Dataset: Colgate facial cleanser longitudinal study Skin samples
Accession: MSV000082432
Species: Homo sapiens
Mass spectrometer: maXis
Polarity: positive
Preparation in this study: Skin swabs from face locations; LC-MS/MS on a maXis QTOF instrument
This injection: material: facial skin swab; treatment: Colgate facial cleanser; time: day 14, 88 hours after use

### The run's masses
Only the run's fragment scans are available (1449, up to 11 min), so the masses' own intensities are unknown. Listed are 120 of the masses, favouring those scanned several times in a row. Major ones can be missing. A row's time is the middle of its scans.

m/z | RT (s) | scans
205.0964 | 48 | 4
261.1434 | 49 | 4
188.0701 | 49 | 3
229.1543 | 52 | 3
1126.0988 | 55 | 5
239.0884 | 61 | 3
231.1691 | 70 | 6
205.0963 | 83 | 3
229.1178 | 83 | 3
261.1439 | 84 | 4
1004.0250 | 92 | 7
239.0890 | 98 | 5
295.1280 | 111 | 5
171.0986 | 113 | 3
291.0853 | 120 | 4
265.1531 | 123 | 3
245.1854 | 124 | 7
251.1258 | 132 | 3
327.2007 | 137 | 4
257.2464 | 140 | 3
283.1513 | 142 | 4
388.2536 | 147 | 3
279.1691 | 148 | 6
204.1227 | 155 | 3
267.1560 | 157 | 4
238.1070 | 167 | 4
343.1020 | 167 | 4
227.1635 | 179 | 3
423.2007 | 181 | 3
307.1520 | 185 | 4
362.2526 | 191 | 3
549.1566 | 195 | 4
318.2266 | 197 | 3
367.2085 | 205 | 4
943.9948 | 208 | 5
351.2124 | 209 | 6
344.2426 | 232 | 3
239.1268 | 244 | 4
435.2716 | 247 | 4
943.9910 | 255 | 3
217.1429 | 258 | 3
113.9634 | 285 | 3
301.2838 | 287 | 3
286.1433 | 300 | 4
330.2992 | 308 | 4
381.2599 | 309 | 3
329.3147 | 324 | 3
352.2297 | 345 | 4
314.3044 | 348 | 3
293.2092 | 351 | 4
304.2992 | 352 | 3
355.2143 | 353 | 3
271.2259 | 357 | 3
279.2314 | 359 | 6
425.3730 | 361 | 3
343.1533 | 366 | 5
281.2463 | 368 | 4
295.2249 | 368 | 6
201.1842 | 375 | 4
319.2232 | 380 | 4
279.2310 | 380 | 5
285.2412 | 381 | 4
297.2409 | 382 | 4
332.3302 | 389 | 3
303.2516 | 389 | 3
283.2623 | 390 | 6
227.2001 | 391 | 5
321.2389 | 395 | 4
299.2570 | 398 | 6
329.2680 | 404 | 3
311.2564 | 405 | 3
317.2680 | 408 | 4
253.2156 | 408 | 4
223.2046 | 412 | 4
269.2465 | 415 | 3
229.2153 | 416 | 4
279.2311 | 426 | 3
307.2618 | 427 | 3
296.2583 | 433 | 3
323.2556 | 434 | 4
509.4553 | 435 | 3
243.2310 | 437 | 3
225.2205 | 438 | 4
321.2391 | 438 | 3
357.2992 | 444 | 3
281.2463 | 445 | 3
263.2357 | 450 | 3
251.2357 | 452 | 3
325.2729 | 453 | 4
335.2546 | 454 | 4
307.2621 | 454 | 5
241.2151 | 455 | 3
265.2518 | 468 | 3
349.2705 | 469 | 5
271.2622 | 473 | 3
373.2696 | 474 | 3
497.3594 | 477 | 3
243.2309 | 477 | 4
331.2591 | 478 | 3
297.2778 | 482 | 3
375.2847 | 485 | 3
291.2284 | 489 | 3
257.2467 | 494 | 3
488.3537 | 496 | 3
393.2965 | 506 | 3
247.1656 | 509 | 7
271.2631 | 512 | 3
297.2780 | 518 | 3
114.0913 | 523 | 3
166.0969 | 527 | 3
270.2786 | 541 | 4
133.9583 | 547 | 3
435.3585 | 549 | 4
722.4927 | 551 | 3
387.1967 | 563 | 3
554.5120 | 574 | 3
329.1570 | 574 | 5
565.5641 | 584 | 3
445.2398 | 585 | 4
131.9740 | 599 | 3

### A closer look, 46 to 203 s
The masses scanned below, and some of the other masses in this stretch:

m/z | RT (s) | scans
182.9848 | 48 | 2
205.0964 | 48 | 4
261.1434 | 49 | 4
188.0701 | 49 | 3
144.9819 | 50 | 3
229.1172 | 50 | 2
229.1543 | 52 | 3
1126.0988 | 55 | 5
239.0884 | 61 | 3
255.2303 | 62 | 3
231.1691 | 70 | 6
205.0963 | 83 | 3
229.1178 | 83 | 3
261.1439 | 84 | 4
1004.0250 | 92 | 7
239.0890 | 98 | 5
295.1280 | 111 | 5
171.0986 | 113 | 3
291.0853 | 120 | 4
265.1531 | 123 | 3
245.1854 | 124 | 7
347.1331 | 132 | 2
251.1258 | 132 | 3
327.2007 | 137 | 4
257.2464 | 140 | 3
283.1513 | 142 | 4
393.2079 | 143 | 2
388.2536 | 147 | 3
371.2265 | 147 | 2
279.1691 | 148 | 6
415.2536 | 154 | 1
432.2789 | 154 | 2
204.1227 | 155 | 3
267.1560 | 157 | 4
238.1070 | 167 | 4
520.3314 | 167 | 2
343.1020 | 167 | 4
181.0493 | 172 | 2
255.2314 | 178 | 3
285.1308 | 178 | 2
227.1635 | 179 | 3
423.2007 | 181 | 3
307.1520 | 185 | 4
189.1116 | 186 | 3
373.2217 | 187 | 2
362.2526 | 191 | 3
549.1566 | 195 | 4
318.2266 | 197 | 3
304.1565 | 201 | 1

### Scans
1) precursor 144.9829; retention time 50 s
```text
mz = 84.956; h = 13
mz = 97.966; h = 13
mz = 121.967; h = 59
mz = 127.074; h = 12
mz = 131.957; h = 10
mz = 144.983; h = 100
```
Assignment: Composition C5H2N2NaS+; not identified further.

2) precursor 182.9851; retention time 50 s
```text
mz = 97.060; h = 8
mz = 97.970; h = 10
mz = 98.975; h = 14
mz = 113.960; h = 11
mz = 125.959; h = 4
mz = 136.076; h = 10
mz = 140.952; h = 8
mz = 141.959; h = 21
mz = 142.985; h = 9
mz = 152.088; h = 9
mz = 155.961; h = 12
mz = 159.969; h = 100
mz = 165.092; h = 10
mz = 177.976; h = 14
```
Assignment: Reads as inorganic or metal-containing ion. Estimated probability 0.80.

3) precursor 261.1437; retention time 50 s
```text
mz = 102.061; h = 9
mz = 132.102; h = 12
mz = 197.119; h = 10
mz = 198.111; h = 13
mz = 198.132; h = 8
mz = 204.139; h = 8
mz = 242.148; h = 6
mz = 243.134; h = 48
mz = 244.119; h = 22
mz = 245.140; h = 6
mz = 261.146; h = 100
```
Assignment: Ion C11H21N2O5+, likely [M+H]+ of C11H20N2O5; structure open. Estimated probability 0.92.
Candidates for C11H20N2O5 [M+H]+, with the chance of each: gamma-Glutamylleucine, CC(C)CC(NC(=O)CCC(N)C(=O)O)C(=O)O (49%); something else (51%)
Peak formulas, by exact mass: 132.102 C6H14NO2+; 198.111 C10H16NO3+ loss of CH5NO2; 243.134 C11H19N2O4+ loss of H2O; 244.119 C11H18NO5+ loss of NH3; 261.146 C11H21N2O5+ (precursor)

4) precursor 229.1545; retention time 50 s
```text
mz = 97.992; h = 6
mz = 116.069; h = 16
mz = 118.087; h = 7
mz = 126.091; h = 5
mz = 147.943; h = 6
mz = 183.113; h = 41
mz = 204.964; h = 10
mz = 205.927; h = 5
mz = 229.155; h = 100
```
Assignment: Ion C11H21N2O3+, likely [M+H]+ of C11H20N2O3; structure open. Estimated probability 0.92. Likely class: Carboxylic acids and derivatives. A better scan would help confirm this.
Peak formulas, by exact mass: 118.087 C5H12NO2+; 126.091 C7H12NO+; 183.113 C9H15N2O2+ loss of C2H6O; 229.155 C11H21N2O3+ (precursor)

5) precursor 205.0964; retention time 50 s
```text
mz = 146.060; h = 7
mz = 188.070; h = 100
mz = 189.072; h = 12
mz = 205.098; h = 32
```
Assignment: Composition C11H13N2O2+; not identified further. Estimated probability 1.00. Likely class: Indoles and derivatives.
Peak formulas, by exact mass: 146.060 C9H8NO+ loss of C2H5NO; 188.070 C11H10NO2+ loss of NH3; 205.098 C11H13N2O2+ (precursor)

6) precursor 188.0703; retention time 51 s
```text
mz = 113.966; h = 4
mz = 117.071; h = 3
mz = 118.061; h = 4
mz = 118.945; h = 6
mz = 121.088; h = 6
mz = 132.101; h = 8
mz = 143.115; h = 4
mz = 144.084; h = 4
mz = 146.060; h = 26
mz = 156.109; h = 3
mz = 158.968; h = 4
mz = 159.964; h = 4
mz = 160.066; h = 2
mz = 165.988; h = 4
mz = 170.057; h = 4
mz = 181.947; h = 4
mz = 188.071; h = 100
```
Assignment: Composition C11H10NO2+; not identified further.

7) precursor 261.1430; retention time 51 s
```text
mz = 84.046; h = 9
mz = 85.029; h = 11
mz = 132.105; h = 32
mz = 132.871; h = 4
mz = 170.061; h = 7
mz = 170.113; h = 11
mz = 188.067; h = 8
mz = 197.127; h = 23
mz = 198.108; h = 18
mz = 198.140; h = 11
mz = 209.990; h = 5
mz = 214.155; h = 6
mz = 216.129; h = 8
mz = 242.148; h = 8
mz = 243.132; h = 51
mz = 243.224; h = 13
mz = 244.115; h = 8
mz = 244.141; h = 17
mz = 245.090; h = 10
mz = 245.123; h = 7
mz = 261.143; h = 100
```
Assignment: Ion C11H21N2O5+, likely [M+H]+ of C11H20N2O5; structure open.

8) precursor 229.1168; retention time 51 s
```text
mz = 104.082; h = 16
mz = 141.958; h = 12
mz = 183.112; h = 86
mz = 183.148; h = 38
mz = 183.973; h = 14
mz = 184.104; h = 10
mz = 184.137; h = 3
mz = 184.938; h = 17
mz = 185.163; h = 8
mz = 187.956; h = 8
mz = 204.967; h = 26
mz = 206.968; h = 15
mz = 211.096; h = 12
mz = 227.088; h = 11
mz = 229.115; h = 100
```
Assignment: Mass differences fit CH2O2 to 183.112. By mass alone: 104.082 C3H10N3O+. No formula scored well. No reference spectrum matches.

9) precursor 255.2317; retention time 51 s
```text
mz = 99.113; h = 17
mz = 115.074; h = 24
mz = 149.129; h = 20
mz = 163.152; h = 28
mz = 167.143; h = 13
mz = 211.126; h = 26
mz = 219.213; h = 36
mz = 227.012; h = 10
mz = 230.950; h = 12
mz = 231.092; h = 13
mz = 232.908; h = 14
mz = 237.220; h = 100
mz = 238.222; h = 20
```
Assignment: Ion C16H31O2+, likely [M+H]+ of C16H30O2; structure open.

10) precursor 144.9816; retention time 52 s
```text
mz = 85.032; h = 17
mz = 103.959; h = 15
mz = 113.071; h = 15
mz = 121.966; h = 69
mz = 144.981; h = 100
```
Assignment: Ion formula probably C2H7ClO3P+. Much of the strong signal is not assigned to this ion.

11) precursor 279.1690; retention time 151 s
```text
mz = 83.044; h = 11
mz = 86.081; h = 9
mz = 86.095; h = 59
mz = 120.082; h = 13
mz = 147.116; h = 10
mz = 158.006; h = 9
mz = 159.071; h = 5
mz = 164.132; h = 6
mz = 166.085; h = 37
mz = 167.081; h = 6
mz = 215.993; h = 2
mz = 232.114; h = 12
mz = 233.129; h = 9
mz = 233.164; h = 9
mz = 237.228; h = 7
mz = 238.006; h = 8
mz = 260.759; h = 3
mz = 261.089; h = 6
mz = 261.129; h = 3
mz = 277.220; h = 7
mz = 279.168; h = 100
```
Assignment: Ion C15H23N2O3+, likely [M+H]+ of C15H22N2O3; structure open. Estimated probability 0.94. Likely class: Carboxylic acids and derivatives.
Candidates for C15H22N2O3 [M+H]+, with the chance of each: H-Leu-Phe-OH, CC(C)CC(N)C(=O)NC(Cc1ccccc1)C(=O)O (18%); H-Ile-Phe, CCC(C)C(N)C(=O)NC(Cc1ccccc1)C(=O)O (7%); something else (75%)
Peak formulas, by exact mass: 86.095 C5H12N+; 120.082 C8H10N+; 147.116 C11H15+; 166.085 C9H12NO2+; 167.081 C8H11N2O2+; 233.129 C13H17N2O2+ loss of C2H6O; 233.164 C14H21N2O+ loss of CH2O2; 279.168 C15H23N2O3+ (precursor)

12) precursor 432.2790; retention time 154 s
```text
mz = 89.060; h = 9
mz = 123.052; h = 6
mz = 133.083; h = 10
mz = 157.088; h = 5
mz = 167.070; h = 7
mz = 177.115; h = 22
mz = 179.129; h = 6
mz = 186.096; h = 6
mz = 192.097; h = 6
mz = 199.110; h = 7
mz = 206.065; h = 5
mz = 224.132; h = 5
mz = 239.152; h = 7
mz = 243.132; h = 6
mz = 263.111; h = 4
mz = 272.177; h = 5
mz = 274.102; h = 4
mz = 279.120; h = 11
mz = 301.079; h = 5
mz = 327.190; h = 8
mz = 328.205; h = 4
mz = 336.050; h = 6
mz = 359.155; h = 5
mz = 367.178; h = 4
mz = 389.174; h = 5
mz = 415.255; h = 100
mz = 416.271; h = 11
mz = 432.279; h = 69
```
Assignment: Composition C18H42NO10+; not identified further. This ion alone may not settle the call. Estimated probability 0.91.
Peak formulas, by exact mass: 89.060 C4H9O2+; 167.070 C9H11O3+; 179.129 C8H19O4+; 199.110 C14H15O+; 206.065 C7H12NO6+; 415.255 C18H39O10+ loss of NH3; 432.279 C18H42NO10+ (precursor)

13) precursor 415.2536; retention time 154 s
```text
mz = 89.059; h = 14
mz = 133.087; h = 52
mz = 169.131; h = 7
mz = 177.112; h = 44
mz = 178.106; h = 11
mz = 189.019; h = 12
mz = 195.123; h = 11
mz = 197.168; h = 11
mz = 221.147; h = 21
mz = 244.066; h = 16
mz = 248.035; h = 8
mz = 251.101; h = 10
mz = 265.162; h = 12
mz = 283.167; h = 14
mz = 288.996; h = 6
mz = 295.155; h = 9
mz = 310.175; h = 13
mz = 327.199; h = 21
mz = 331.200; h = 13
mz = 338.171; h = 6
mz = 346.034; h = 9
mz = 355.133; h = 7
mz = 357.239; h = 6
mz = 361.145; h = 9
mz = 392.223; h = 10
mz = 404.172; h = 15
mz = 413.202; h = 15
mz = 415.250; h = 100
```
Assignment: [M+H]+ of C18H38O10, probably Nonaethylene glycol, OCCOCCOCCOCCOCCOCCOCCOCCOCCO.

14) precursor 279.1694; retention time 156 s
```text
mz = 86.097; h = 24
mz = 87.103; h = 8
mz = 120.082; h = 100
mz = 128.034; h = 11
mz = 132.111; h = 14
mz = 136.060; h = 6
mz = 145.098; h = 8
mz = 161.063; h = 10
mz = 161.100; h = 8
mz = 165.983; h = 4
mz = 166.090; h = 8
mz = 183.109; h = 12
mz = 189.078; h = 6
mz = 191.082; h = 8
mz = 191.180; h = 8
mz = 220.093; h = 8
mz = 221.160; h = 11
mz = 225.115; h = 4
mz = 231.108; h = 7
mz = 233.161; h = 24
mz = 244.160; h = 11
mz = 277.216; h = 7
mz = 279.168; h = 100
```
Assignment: Ion C15H23N2O3+, likely [M+H]+ of C15H22N2O3; structure open. Estimated probability 0.95.
Candidates for C15H22N2O3 [M+H]+, with the chance of each: H-Phe-Leu-OH, CC(C)CC(NC(=O)C(N)Cc1ccccc1)C(=O)O (8%); H-Ile-Phe, CCC(C)C(N)C(=O)NC(Cc1ccccc1)C(=O)O (4%); H-Leu-Phe-OH, CC(C)CC(N)C(=O)NC(Cc1ccccc1)C(=O)O (4%); 2-(6-aminohexanoylamino)-3-phenylpropanoic acid, NCCCCCC(=O)NC(Cc1ccccc1)C(=O)O (in silico) (3%); something else (81%)
Peak formulas, by exact mass: 86.097 C5H12N+; 120.082 C8H10N+; 128.034 C5H6NO3+; 145.098 C6H13N2O2+; 191.082 C10H11N2O2+ loss of C5H12O; 191.180 C14H23+ loss of CN2O3; 279.168 C15H23N2O3+ (precursor)

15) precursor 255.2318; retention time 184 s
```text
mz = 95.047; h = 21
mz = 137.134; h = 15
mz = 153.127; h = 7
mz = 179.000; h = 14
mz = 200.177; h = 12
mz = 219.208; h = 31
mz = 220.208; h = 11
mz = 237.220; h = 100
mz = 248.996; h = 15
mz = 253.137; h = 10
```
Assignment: Ion C16H31O2+, likely [M+H]+ of C16H30O2; structure open. Estimated probability 0.96.
Peak formulas, by exact mass: 153.127 C10H17O+; 237.220 C16H29O+ loss of H2O

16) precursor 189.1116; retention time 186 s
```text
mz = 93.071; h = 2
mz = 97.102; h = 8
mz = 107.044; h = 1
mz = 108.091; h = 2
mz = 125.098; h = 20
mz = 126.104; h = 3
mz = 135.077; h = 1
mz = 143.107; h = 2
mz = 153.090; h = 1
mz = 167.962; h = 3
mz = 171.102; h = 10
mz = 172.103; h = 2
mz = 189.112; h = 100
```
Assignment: Putatively Azelaic acid (C9H16O4, [M+H]+): O=C(O)CCCCCCCC(=O)O.
Peak formulas, by exact mass: 93.071 C7H9+; 97.102 C7H13+ loss of C2H4O4; 143.107 C8H15O2+ loss of CH2O2; 153.090 C9H13O2+ loss of 2 H2O; 171.102 C9H15O3+ loss of H2O; 189.112 C9H17O4+ (precursor)

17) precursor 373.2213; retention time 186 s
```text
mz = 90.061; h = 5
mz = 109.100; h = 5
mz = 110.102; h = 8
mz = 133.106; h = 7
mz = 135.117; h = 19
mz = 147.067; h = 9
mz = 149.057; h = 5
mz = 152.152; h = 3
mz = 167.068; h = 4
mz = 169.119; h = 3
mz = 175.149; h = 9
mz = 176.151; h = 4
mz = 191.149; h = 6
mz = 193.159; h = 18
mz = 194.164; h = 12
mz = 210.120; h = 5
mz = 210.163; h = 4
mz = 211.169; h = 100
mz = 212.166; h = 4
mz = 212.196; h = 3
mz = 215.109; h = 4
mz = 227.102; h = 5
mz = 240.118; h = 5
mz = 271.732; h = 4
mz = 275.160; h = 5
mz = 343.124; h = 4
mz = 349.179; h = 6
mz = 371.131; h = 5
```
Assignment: Ion C19H33O7+, likely [M+H]+ of C19H32O7; structure open. Estimated probability 0.91.
Peak formulas, by exact mass: 109.100 C8H13+; 135.117 C10H15+; 175.149 C13H19+; 193.159 C13H21O+; 211.169 C13H23O2+

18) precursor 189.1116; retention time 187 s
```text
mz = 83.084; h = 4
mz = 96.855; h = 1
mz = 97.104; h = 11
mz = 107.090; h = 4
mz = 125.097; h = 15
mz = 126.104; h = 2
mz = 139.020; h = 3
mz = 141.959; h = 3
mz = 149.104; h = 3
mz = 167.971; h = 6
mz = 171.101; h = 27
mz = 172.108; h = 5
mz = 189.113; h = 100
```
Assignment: Ion C9H17O4+, likely [M+H]+ of C9H16O4; structure open. Estimated probability 0.94.
Candidates for C9H16O4 [M+H]+, with the chance of each: Azelaic acid, O=C(O)CCCCCCCC(=O)O (23%); something else (77%)
Peak formulas, by exact mass: 83.084 C6H11+; 125.097 C8H13O+ loss of CH2O2 + H2O; 171.101 C9H15O3+ loss of H2O; 189.113 C9H17O4+ (precursor)

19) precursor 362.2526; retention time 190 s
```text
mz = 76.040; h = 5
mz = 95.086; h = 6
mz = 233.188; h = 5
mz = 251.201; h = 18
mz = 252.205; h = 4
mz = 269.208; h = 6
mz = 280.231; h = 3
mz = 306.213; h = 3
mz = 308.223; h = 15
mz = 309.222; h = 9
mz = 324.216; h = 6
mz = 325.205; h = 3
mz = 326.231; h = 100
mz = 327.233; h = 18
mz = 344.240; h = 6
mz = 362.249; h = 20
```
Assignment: Ion C18H36NO6+, likely [M+H]+ of C18H35NO6; structure open. Estimated probability 0.96. Likely class: Carboxylic acids and derivatives.
Candidates for C18H35NO6 [M+H]+, with the chance of each: O=C(O)CNC(=O)CCCCCCCC(O)C(O)CCCCCCO (in silico) (17%); something else (83%)
Peak formulas, by exact mass: 76.040 C2H6NO2+; 95.086 C7H11+; 233.188 C16H25O+; 251.201 C16H27O2+; 308.223 C18H30NO3+ loss of 3 H2O; 326.231 C18H32NO4+ loss of 2 H2O; 344.240 C18H34NO5+ loss of H2O; 362.249 C18H36NO6+ (precursor)

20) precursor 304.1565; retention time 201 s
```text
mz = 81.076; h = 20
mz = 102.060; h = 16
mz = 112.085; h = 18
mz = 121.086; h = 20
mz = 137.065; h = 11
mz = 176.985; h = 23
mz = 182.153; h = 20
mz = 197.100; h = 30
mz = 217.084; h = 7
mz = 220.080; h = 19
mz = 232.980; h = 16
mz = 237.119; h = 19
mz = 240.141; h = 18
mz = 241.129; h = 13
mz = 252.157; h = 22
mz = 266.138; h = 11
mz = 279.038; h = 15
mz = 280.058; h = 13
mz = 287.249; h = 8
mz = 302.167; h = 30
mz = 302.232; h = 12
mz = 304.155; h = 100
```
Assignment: Mass differences fit CH2O2 + H2O to 240.141. By mass alone: 121.086 C5H13O3+. No formula scored well. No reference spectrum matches.

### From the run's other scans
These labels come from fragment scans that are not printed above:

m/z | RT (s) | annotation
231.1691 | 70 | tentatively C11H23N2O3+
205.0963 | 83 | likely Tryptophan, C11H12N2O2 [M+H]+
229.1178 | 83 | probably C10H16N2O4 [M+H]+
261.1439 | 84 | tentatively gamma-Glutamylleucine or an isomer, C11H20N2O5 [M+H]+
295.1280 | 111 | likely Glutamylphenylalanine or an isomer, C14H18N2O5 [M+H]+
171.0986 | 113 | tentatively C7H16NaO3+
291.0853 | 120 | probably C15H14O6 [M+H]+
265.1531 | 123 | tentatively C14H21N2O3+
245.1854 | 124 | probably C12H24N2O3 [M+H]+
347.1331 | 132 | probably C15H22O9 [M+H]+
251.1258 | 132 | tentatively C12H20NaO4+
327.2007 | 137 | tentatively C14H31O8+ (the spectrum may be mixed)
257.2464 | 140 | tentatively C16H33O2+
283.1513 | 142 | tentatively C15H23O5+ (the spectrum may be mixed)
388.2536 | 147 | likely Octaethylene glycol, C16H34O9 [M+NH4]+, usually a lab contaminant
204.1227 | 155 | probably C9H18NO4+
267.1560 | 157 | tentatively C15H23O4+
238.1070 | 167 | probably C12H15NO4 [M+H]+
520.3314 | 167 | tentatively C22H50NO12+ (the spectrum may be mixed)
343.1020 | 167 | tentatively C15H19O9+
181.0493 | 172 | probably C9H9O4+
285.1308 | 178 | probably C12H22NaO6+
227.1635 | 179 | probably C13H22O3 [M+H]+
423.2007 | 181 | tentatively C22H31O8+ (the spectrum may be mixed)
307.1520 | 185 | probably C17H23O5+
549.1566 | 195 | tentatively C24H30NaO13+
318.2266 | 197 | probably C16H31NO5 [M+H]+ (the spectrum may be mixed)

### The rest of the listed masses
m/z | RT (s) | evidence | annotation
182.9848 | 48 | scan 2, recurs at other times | probably an inorganic or metal-containing ion (perhaps background, or a peak's tail)
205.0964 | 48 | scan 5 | C11H13N2O2+
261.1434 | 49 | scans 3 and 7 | probably C11H20N2O5 [M+H]+
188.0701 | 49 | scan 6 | probably C11H10NO2+
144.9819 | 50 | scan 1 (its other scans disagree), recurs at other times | probably C5H2N2NaS+ (perhaps background, or a peak's tail)
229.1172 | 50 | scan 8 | not assigned
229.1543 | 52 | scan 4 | probably C11H20N2O3 [M+H]+
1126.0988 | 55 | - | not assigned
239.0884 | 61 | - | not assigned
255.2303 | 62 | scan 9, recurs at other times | probably C16H30O2 [M+H]+ (perhaps background, or a peak's tail)
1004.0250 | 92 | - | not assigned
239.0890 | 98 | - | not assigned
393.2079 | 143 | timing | probably [M+Na]+ of the molecule that gives 388.2536 (likely Octaethylene glycol), usually a lab contaminant
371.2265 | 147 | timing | probably [M+H]+ of the molecule that gives 388.2536 (likely Octaethylene glycol), usually a lab contaminant
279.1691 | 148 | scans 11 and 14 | probably C15H22N2O3 [M+H]+
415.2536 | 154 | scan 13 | likely Nonaethylene glycol, C18H38O10 [M+H]+, usually a lab contaminant
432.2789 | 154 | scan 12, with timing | probably [M+NH4]+ of the molecule that gives 415.2536 (likely Nonaethylene glycol), usually a lab contaminant
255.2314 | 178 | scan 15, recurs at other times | probably C16H30O2 [M+H]+ (perhaps background, or a peak's tail)
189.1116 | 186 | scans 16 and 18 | putatively Azelaic acid, C9H16O4 [M+H]+
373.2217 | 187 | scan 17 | probably C19H32O7 [M+H]+
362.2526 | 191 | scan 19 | probably C18H35NO6 [M+H]+
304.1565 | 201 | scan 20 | not assigned

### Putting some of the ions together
- At 147 s, 3 masses probably come from one molecule, likely Octaethylene glycol (C16H34O9), usually a lab contaminant: 388.2536 [M+NH4]+, 371.2265 [M+H]+ and 393.2079 [M+Na]+.
- At 154 s, 2 masses probably come from one molecule, likely Nonaethylene glycol (C18H38O10), usually a lab contaminant: 415.2536 [M+H]+ and 432.2789 [M+NH4]+.